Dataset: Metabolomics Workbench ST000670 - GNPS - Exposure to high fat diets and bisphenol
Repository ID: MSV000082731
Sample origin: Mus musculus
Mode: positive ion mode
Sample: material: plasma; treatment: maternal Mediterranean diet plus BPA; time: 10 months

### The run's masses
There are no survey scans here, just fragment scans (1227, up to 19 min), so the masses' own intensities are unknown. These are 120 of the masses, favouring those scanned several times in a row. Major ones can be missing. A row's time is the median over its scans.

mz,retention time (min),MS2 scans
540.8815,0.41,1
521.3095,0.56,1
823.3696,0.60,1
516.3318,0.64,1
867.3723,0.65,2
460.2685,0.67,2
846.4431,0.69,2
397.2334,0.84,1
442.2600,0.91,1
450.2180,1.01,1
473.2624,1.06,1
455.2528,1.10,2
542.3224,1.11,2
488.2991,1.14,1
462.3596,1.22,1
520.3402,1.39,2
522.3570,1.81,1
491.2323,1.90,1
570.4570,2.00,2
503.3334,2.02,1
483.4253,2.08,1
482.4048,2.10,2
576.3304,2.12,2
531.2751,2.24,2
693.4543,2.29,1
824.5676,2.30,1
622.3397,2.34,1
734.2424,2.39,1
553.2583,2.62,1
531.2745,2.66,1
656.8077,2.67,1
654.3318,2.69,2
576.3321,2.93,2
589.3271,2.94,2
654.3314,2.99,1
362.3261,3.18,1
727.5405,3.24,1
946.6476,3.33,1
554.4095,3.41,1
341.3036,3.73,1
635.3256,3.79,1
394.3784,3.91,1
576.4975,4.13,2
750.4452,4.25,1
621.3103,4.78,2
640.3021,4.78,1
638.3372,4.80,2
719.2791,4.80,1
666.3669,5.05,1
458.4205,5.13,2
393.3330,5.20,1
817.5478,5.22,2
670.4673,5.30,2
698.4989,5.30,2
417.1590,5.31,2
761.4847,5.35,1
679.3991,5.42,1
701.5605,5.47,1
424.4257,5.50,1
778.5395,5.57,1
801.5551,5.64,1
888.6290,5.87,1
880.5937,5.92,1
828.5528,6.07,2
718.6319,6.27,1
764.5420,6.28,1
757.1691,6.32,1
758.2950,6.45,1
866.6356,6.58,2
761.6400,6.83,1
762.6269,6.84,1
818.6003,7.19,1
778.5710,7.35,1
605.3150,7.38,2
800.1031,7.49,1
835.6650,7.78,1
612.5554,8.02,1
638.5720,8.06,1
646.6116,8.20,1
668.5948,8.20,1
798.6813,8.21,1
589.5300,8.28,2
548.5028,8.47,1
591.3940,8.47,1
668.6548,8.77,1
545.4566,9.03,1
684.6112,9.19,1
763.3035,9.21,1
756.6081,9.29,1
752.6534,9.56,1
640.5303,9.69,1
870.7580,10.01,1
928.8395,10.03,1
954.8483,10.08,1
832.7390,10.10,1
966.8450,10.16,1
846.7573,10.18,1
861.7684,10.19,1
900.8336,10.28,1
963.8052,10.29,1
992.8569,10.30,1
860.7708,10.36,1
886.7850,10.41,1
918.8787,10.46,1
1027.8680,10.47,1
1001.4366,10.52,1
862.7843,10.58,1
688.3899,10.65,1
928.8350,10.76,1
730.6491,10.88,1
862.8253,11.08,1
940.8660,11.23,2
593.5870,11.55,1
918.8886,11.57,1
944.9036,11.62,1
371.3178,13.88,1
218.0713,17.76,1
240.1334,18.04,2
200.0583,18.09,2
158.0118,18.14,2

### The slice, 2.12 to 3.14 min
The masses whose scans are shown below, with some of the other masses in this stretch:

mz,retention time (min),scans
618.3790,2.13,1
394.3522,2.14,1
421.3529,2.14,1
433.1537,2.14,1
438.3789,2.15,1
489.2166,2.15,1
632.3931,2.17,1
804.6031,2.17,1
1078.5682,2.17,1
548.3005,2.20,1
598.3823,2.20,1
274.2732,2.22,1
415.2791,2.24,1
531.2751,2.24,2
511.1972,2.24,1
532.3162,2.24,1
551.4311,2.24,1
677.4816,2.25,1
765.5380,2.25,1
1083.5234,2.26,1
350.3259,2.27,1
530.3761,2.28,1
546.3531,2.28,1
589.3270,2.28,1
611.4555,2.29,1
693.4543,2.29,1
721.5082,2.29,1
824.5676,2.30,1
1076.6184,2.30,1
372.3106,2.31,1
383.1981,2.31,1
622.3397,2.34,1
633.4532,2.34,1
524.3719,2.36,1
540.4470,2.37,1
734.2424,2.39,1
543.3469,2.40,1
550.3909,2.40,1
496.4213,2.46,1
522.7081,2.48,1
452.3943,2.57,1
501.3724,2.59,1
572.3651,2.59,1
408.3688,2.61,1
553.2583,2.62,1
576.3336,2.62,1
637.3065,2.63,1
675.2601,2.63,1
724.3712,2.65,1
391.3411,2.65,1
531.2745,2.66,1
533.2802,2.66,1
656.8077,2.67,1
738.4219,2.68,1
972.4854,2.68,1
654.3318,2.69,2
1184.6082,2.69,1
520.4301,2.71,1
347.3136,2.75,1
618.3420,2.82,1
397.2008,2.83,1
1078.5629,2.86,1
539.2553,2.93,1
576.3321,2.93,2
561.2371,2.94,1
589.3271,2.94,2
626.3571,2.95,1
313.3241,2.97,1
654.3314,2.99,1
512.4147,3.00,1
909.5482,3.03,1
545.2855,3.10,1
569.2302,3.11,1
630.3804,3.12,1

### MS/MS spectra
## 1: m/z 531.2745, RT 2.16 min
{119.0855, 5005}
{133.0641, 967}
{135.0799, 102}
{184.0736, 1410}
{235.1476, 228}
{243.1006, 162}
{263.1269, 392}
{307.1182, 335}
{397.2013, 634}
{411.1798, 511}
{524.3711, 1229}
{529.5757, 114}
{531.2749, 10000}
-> Tentative composition C33H39O6+. This ion alone may not settle the call. Confidence 0.86.

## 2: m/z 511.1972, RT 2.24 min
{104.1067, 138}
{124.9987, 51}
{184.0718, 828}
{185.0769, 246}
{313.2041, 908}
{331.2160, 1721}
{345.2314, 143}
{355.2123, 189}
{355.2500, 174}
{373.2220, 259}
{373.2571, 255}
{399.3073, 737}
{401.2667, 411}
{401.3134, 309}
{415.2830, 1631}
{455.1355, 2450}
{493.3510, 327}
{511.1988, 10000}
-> Mass differences fit C4H8 to 455.1355. Low-mass fragments fit 104.1067 C5H14NO+. No confident formula. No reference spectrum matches.

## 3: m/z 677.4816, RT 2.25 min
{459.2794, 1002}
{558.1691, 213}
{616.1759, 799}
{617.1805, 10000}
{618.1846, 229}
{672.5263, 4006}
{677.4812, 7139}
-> Tentative composition C34H70NaO11+. This ion alone may not settle the call. Some main peaks are unassigned, so the spectrum may be mixed.

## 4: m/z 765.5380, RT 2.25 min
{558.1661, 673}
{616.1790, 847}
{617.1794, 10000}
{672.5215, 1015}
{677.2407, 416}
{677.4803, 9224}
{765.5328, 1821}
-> Tentative composition C38H78NaO13+. This ion alone may not settle the call. Confidence 0.60.

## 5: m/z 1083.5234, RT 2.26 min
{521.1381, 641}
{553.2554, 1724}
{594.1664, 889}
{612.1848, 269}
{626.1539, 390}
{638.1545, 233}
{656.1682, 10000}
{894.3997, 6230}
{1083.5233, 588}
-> Likely formula C33H38O6 ([2M+Na]+, ion C66H76NaO12+). This ion alone may not settle the call. Confidence 0.84.

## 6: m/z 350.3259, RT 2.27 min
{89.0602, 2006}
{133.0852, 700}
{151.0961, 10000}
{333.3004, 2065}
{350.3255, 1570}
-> Mass differences fit NH3 to 333.3004. [M+NH4]+ of C19H40O4; a weak lead is 2-[2-(2-tridecoxyethoxy)ethoxy]ethanol, CCCCCCCCCCCCCOCCOCCOCCO or something close to it. Confidence 0.51.

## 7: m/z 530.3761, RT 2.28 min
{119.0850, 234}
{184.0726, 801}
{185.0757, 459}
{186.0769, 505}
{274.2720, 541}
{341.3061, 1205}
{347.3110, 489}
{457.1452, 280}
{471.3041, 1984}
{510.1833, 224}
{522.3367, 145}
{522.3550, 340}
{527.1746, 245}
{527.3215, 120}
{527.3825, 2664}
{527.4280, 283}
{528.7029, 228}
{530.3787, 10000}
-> Mass differences fit C3H9N to 471.3041. Low-mass fragments fit 119.0850 C9H11+. No confident formula. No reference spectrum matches.

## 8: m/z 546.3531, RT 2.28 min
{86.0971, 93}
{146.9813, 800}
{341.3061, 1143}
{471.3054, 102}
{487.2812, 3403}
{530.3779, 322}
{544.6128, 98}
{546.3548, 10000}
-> Mass differences fit C3H9N to 487.2812. Probably LPC 18:0, C26H54NO7P, as [M+Na]+. Confidence 0.74.

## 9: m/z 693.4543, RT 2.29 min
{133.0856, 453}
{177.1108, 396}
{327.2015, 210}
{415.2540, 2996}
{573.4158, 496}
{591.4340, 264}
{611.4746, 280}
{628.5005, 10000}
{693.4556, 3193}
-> Tentative composition C34H70KO11+. This ion alone may not settle the call. Some main peaks are unassigned, so the spectrum may be mixed.

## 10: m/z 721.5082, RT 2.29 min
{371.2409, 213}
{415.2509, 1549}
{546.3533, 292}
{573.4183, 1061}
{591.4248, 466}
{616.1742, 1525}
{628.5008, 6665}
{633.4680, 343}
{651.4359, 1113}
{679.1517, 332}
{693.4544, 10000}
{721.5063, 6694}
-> Tentative composition C36H74NaO12+. This ion alone may not settle the call. Some main peaks are unassigned, so the spectrum may be mixed.

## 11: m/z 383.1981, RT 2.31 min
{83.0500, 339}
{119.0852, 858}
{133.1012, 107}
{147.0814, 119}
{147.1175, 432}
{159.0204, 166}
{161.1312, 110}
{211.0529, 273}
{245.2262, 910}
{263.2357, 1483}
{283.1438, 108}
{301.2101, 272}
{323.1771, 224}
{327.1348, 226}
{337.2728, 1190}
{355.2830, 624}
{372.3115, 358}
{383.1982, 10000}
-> Mass differences fit C4H8 to 327.1348, C2H4O2 to 323.1771. Low-mass fragments fit 147.1175 C11H15+, 133.1012 C10H13+, 119.0852 C9H11+, 83.0500 C5H7O+. No confident formula. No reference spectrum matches.

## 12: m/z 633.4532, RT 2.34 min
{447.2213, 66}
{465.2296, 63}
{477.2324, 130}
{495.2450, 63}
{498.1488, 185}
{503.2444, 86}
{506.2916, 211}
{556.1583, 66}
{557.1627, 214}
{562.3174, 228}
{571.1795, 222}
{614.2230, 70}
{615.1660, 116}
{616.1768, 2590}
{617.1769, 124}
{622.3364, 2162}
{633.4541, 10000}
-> Tentative composition C32H66NaO10+. This ion alone may not settle the call.

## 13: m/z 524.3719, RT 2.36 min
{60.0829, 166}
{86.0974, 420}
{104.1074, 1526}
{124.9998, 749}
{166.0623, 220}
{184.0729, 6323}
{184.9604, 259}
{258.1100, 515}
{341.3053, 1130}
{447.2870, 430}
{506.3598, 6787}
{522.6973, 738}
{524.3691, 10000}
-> Comes out with scan 8, and the two masses fit one molecule, C26H54NO7P, as [M+Na]+ there and [M+H]+ here. Lipid: LPC 18:0 (C26H54NO7P, [M+H]+).

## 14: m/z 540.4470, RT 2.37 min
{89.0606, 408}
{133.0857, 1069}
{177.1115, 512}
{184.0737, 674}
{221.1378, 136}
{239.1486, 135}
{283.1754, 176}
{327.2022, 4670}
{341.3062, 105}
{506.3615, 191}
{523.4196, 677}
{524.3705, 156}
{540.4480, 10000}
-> Mass differences fit NH3 to 523.4196. Likely formula C28H58O8 ([M+NH4]+, ion C28H62NO8+). Confidence 0.82.
Possible structures for C28H58O8 [M+NH4]+ (probability):
CCCCCCCCCCCCCCOCCOCCOCCOCCOCCOCCOCCO (41%)
CCCCCCCCCCCCC(C)OCCOCCOCCOCCOCCOCCOCCO (in silico) (6%)
not listed (53%)

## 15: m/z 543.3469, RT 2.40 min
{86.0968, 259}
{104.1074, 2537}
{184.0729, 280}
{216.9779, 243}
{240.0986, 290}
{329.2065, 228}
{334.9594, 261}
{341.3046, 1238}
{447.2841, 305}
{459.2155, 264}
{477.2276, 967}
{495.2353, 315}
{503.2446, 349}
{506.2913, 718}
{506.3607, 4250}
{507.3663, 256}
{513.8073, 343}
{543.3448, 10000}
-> Low-mass fragments fit 104.1074 C5H14NO+, 86.0968 C5H12N+. Commonly read as 104.1074 (choline), though other structures fit. No confident formula. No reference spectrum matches.

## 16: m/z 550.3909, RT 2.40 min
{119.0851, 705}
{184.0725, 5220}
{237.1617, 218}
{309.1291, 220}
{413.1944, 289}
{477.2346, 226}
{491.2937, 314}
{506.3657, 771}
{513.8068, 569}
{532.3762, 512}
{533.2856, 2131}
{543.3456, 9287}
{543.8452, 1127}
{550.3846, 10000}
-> Ion formula C28H57NO7P+; adduct and structure open. A better scan would help confirm this.

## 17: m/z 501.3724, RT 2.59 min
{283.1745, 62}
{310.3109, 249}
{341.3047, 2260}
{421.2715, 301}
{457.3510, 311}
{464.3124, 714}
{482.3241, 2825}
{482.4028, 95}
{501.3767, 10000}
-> Tentative composition C26H54NaO7+. A better scan would help confirm this.

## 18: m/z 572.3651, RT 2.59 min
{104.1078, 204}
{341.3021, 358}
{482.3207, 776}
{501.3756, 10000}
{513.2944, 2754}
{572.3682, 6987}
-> Tentative composition C28H56NNaO7P+. A better scan would help confirm this.

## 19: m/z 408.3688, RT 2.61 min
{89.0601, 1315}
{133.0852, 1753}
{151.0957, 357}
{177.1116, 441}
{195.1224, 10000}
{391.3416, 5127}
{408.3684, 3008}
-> Mass differences fit NH3 to 391.3416. [M+NH4]+ of C22H46O5; a weak lead is 2-[2-[2-(2-tetradecoxyethoxy)ethoxy]ethoxy]ethanol, CCCCCCCCCCCCCCOCCOCCOCCOCCO or something close to it. Confidence 0.51.

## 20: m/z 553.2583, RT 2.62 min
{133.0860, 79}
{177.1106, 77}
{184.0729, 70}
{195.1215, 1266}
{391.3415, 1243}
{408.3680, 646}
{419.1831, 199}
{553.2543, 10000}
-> Tentative composition C33H38NaO6+. This ion alone may not settle the call.

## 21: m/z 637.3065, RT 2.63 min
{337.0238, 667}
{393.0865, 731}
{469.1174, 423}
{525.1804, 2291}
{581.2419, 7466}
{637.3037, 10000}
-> Mass differences fit C4H8 to 581.2419. Tentative composition C33H51O8P2+. This ion alone may not settle the call. Confidence 0.75.

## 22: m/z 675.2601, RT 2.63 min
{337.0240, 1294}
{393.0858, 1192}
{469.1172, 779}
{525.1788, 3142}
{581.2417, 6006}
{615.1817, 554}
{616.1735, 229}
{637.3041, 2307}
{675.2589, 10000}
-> Tentative composition C33H50KO8P2+. Confidence 0.58.
Possible structures for C33H50O8P2 [M+K]+ (probability):
CC(C)(C)c1ccc(OP2(=O)OCC3(CO2)COP(=O)(Oc2ccc(C(C)(C)C)cc2C(C)(C)C)OC3)c(C(C)(C)C)c1 (35%)
not listed (65%)

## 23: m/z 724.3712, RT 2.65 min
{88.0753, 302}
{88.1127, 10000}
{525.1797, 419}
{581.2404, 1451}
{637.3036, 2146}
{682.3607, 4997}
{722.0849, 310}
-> Mass differences fit C2H2O to 682.3607. Low-mass fragments fit 88.1127 C5H14N+. Candidate ion formulas, none certain: C33H58NO16+, score 0.16. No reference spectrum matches.

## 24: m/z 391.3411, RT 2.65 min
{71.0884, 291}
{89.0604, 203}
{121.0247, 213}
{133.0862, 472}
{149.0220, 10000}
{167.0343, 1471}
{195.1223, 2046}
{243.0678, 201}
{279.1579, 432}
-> Elutes with scan 19, and the two masses fit one molecule, C22H46O5, as [M+NH4]+ there and [M+H]+ here. The ion is then C22H47O5+.

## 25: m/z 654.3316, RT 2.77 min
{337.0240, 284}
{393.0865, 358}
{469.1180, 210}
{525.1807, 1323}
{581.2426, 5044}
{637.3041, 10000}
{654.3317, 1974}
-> Mass differences fit NH3 to 637.3041. Tentatively CC(C)(C)c1ccc(OP2(=O)OCC3(CO2)COP(=O)(Oc2ccc(C(C)(C)C)cc2C(C)(C)C)OC3)c(C(C)(C)C)c1 (C33H50O8P2, [M+NH4]+). Confidence 0.63.
Possible structures for C33H50O8P2 [M+NH4]+ (probability):
CC(C)(C)c1ccc(OP2(=O)OCC3(CO2)COP(=O)(Oc2ccc(C(C)(C)C)cc2C(C)(C)C)OC3)c(C(C)(C)C)c1 (63%)
not listed (37%)

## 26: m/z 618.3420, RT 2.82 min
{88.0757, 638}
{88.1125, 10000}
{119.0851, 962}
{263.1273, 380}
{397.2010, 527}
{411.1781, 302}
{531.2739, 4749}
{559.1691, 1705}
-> Low-mass fragments fit 119.0851 C9H11+, 88.1125 C5H14N+, 88.0757 C4H10NO+. Candidate ion formulas, none certain: C37H48NO7+, score 0.09; C30H53NO10P+, score 0.09. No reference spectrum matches.

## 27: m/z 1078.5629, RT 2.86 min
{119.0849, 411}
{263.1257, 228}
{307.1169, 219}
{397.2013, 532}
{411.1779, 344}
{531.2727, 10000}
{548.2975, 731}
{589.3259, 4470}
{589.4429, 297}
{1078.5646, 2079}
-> Tentative composition C66H80NO12+. This ion alone may not settle the call. Some main peaks are unassigned, so the spectrum may be mixed.

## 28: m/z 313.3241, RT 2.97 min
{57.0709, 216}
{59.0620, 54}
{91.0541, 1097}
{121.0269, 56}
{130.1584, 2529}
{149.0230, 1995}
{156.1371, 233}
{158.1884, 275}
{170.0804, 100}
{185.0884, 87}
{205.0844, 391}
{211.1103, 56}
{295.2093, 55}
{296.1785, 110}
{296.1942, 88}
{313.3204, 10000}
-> Low-mass fragments fit 91.0541 C7H7+, 57.0709 C4H9+. Commonly read as 91.0541 (benzyl or tropylium), though other structures fit. No confident formula. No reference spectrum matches.

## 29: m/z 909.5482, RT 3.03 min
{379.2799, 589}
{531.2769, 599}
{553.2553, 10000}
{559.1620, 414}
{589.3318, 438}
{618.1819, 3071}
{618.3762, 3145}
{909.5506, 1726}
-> A weak lead: PI 38:4, C47H83O13P, [M+Na]+. Confidence 0.53.

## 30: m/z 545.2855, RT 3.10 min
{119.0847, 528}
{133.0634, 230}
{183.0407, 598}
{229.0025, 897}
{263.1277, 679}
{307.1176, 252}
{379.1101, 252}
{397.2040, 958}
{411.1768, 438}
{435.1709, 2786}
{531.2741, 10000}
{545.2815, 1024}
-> Candidate ion formulas, none certain: C30H42KN4O3+, score 0.41. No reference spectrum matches.

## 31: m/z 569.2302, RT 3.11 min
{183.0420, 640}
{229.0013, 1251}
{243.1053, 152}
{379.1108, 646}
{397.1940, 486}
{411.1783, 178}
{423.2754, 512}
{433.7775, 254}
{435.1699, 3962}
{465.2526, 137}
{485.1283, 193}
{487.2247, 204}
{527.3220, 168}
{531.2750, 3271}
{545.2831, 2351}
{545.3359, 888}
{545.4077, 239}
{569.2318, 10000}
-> Tentative composition C33H38KO6+. This ion alone may not settle the call.

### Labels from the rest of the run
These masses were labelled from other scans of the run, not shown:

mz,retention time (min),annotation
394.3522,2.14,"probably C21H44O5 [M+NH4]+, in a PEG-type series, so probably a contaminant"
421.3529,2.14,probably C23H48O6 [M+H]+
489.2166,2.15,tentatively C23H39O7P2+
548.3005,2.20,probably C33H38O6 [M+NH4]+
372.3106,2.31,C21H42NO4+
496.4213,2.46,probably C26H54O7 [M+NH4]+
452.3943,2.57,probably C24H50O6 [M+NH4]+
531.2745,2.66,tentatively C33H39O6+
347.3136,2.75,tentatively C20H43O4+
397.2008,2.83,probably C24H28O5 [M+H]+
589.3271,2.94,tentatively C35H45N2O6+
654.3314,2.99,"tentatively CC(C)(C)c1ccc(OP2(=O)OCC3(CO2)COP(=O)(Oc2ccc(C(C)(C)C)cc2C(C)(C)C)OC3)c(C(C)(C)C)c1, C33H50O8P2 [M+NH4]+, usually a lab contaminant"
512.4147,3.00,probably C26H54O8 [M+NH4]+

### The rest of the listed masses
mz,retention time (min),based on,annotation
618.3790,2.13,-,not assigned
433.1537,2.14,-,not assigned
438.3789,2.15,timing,probably [M+NH4]+ of the molecule that gives 421.3529 (C23H48O6)
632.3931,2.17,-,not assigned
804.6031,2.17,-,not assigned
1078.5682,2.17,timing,probably [2M+NH4]+ of the molecule that gives 548.3005 (C33H38O6)
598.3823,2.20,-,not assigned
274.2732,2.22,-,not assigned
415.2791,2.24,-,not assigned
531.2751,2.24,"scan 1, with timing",probably [M+H]+ of the molecule that gives 548.3005 (C33H38O6)
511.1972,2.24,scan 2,not assigned
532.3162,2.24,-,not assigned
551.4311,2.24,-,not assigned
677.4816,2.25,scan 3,tentatively C34H70NaO11+ (the spectrum may be mixed)
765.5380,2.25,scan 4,tentatively C38H78NaO13+
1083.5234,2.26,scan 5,probably C33H38O6 [2M+Na]+
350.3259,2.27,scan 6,"tentatively 2-[2-(2-tridecoxyethoxy)ethoxy]ethanol or an isomer, C19H40O4 [M+NH4]+, usually a lab contaminant"
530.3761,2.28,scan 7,not assigned
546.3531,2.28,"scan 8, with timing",probably [M+Na]+ of the molecule that gives 524.3719 (LPC 18:0)
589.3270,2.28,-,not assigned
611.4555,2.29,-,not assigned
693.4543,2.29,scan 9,tentatively C34H70KO11+ (the spectrum may be mixed)
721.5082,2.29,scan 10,tentatively C36H74NaO12+ (the spectrum may be mixed)
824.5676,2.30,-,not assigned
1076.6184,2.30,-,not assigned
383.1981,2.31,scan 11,not assigned
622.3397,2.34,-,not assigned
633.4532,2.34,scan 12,tentatively C32H66NaO10+
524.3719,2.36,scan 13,"LPC 18:0, C26H54NO7P [M+H]+"
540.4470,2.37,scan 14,probably C28H58O8 [M+NH4]+
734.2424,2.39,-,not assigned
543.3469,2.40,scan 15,not assigned
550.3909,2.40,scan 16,probably C28H57NO7P+
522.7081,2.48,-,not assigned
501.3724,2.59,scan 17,tentatively C26H54NaO7+
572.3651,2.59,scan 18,tentatively C28H56NNaO7P+
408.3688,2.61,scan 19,"tentatively 2-[2-[2-(2-tetradecoxyethoxy)ethoxy]ethoxy]ethanol or an isomer, C22H46O5 [M+NH4]+, usually a lab contaminant"
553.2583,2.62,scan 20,tentatively C33H38NaO6+
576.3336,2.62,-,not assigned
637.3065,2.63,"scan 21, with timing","probably [M+H]+ of the molecule that gives 654.3318 (C33H50O8P2), usually a lab contaminant"
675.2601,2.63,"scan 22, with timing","probably [M+K]+ of the molecule that gives 654.3318 (C33H50O8P2), usually a lab contaminant"
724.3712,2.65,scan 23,not assigned
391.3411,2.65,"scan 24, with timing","probably [M+H]+ of the molecule that gives 408.3688 (C22H46O5), usually a lab contaminant"
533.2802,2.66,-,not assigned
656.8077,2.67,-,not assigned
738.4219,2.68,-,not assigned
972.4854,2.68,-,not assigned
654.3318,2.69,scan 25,"tentatively CC(C)(C)c1ccc(OP2(=O)OCC3(CO2)COP(=O)(Oc2ccc(C(C)(C)C)cc2C(C)(C)C)OC3)c(C(C)(C)C)c1, C33H50O8P2 [M+NH4]+, usually a lab contaminant"
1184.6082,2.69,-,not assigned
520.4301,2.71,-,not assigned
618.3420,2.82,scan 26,not assigned
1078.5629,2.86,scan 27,tentatively C66H80NO12+ (the spectrum may be mixed)
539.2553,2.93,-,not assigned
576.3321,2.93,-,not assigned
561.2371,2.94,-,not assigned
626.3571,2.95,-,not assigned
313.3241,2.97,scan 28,not assigned
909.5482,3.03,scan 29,"tentatively PI 38:4, C47H83O13P [M+Na]+"
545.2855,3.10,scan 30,not assigned
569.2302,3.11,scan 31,tentatively C33H38KO6+
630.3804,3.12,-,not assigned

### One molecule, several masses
- At 2.14 min, 2 masses probably come from one molecule, C23H48O6: 421.3529 [M+H]+ and 438.3789 [M+NH4]+.
- At 2.20 min, 3 masses probably come from one molecule, C33H38O6: 548.3005 [M+NH4]+, 531.2751 [M+H]+ and 1078.5682 [2M+NH4]+.
- At 2.36 min, 2 masses probably come from one molecule, LPC 18:0 (C26H54NO7P): 524.3719 [M+H]+ and 546.3531 [M+Na]+.
- At 2.61 min, 2 masses probably come from one molecule, tentatively 2-[2-[2-(2-tetradecoxyethoxy)ethoxy]ethoxy]ethanol or an isomer (C22H46O5), usually a lab contaminant: 408.3688 [M+NH4]+ and 391.3411 [M+H]+.
- At 2.69 min, 3 masses probably come from one molecule, tentatively CC(C)(C)c1ccc(OP2(=O)OCC3(CO2)COP(=O)(Oc2ccc(C(C)(C)C)cc2C(C)(C)C)OC3)c(C(C)(C)C)c1 (C33H50O8P2), usually a lab contaminant: 654.3318 [M+NH4]+, 637.3065 [M+H]+ and 675.2601 [M+K]+.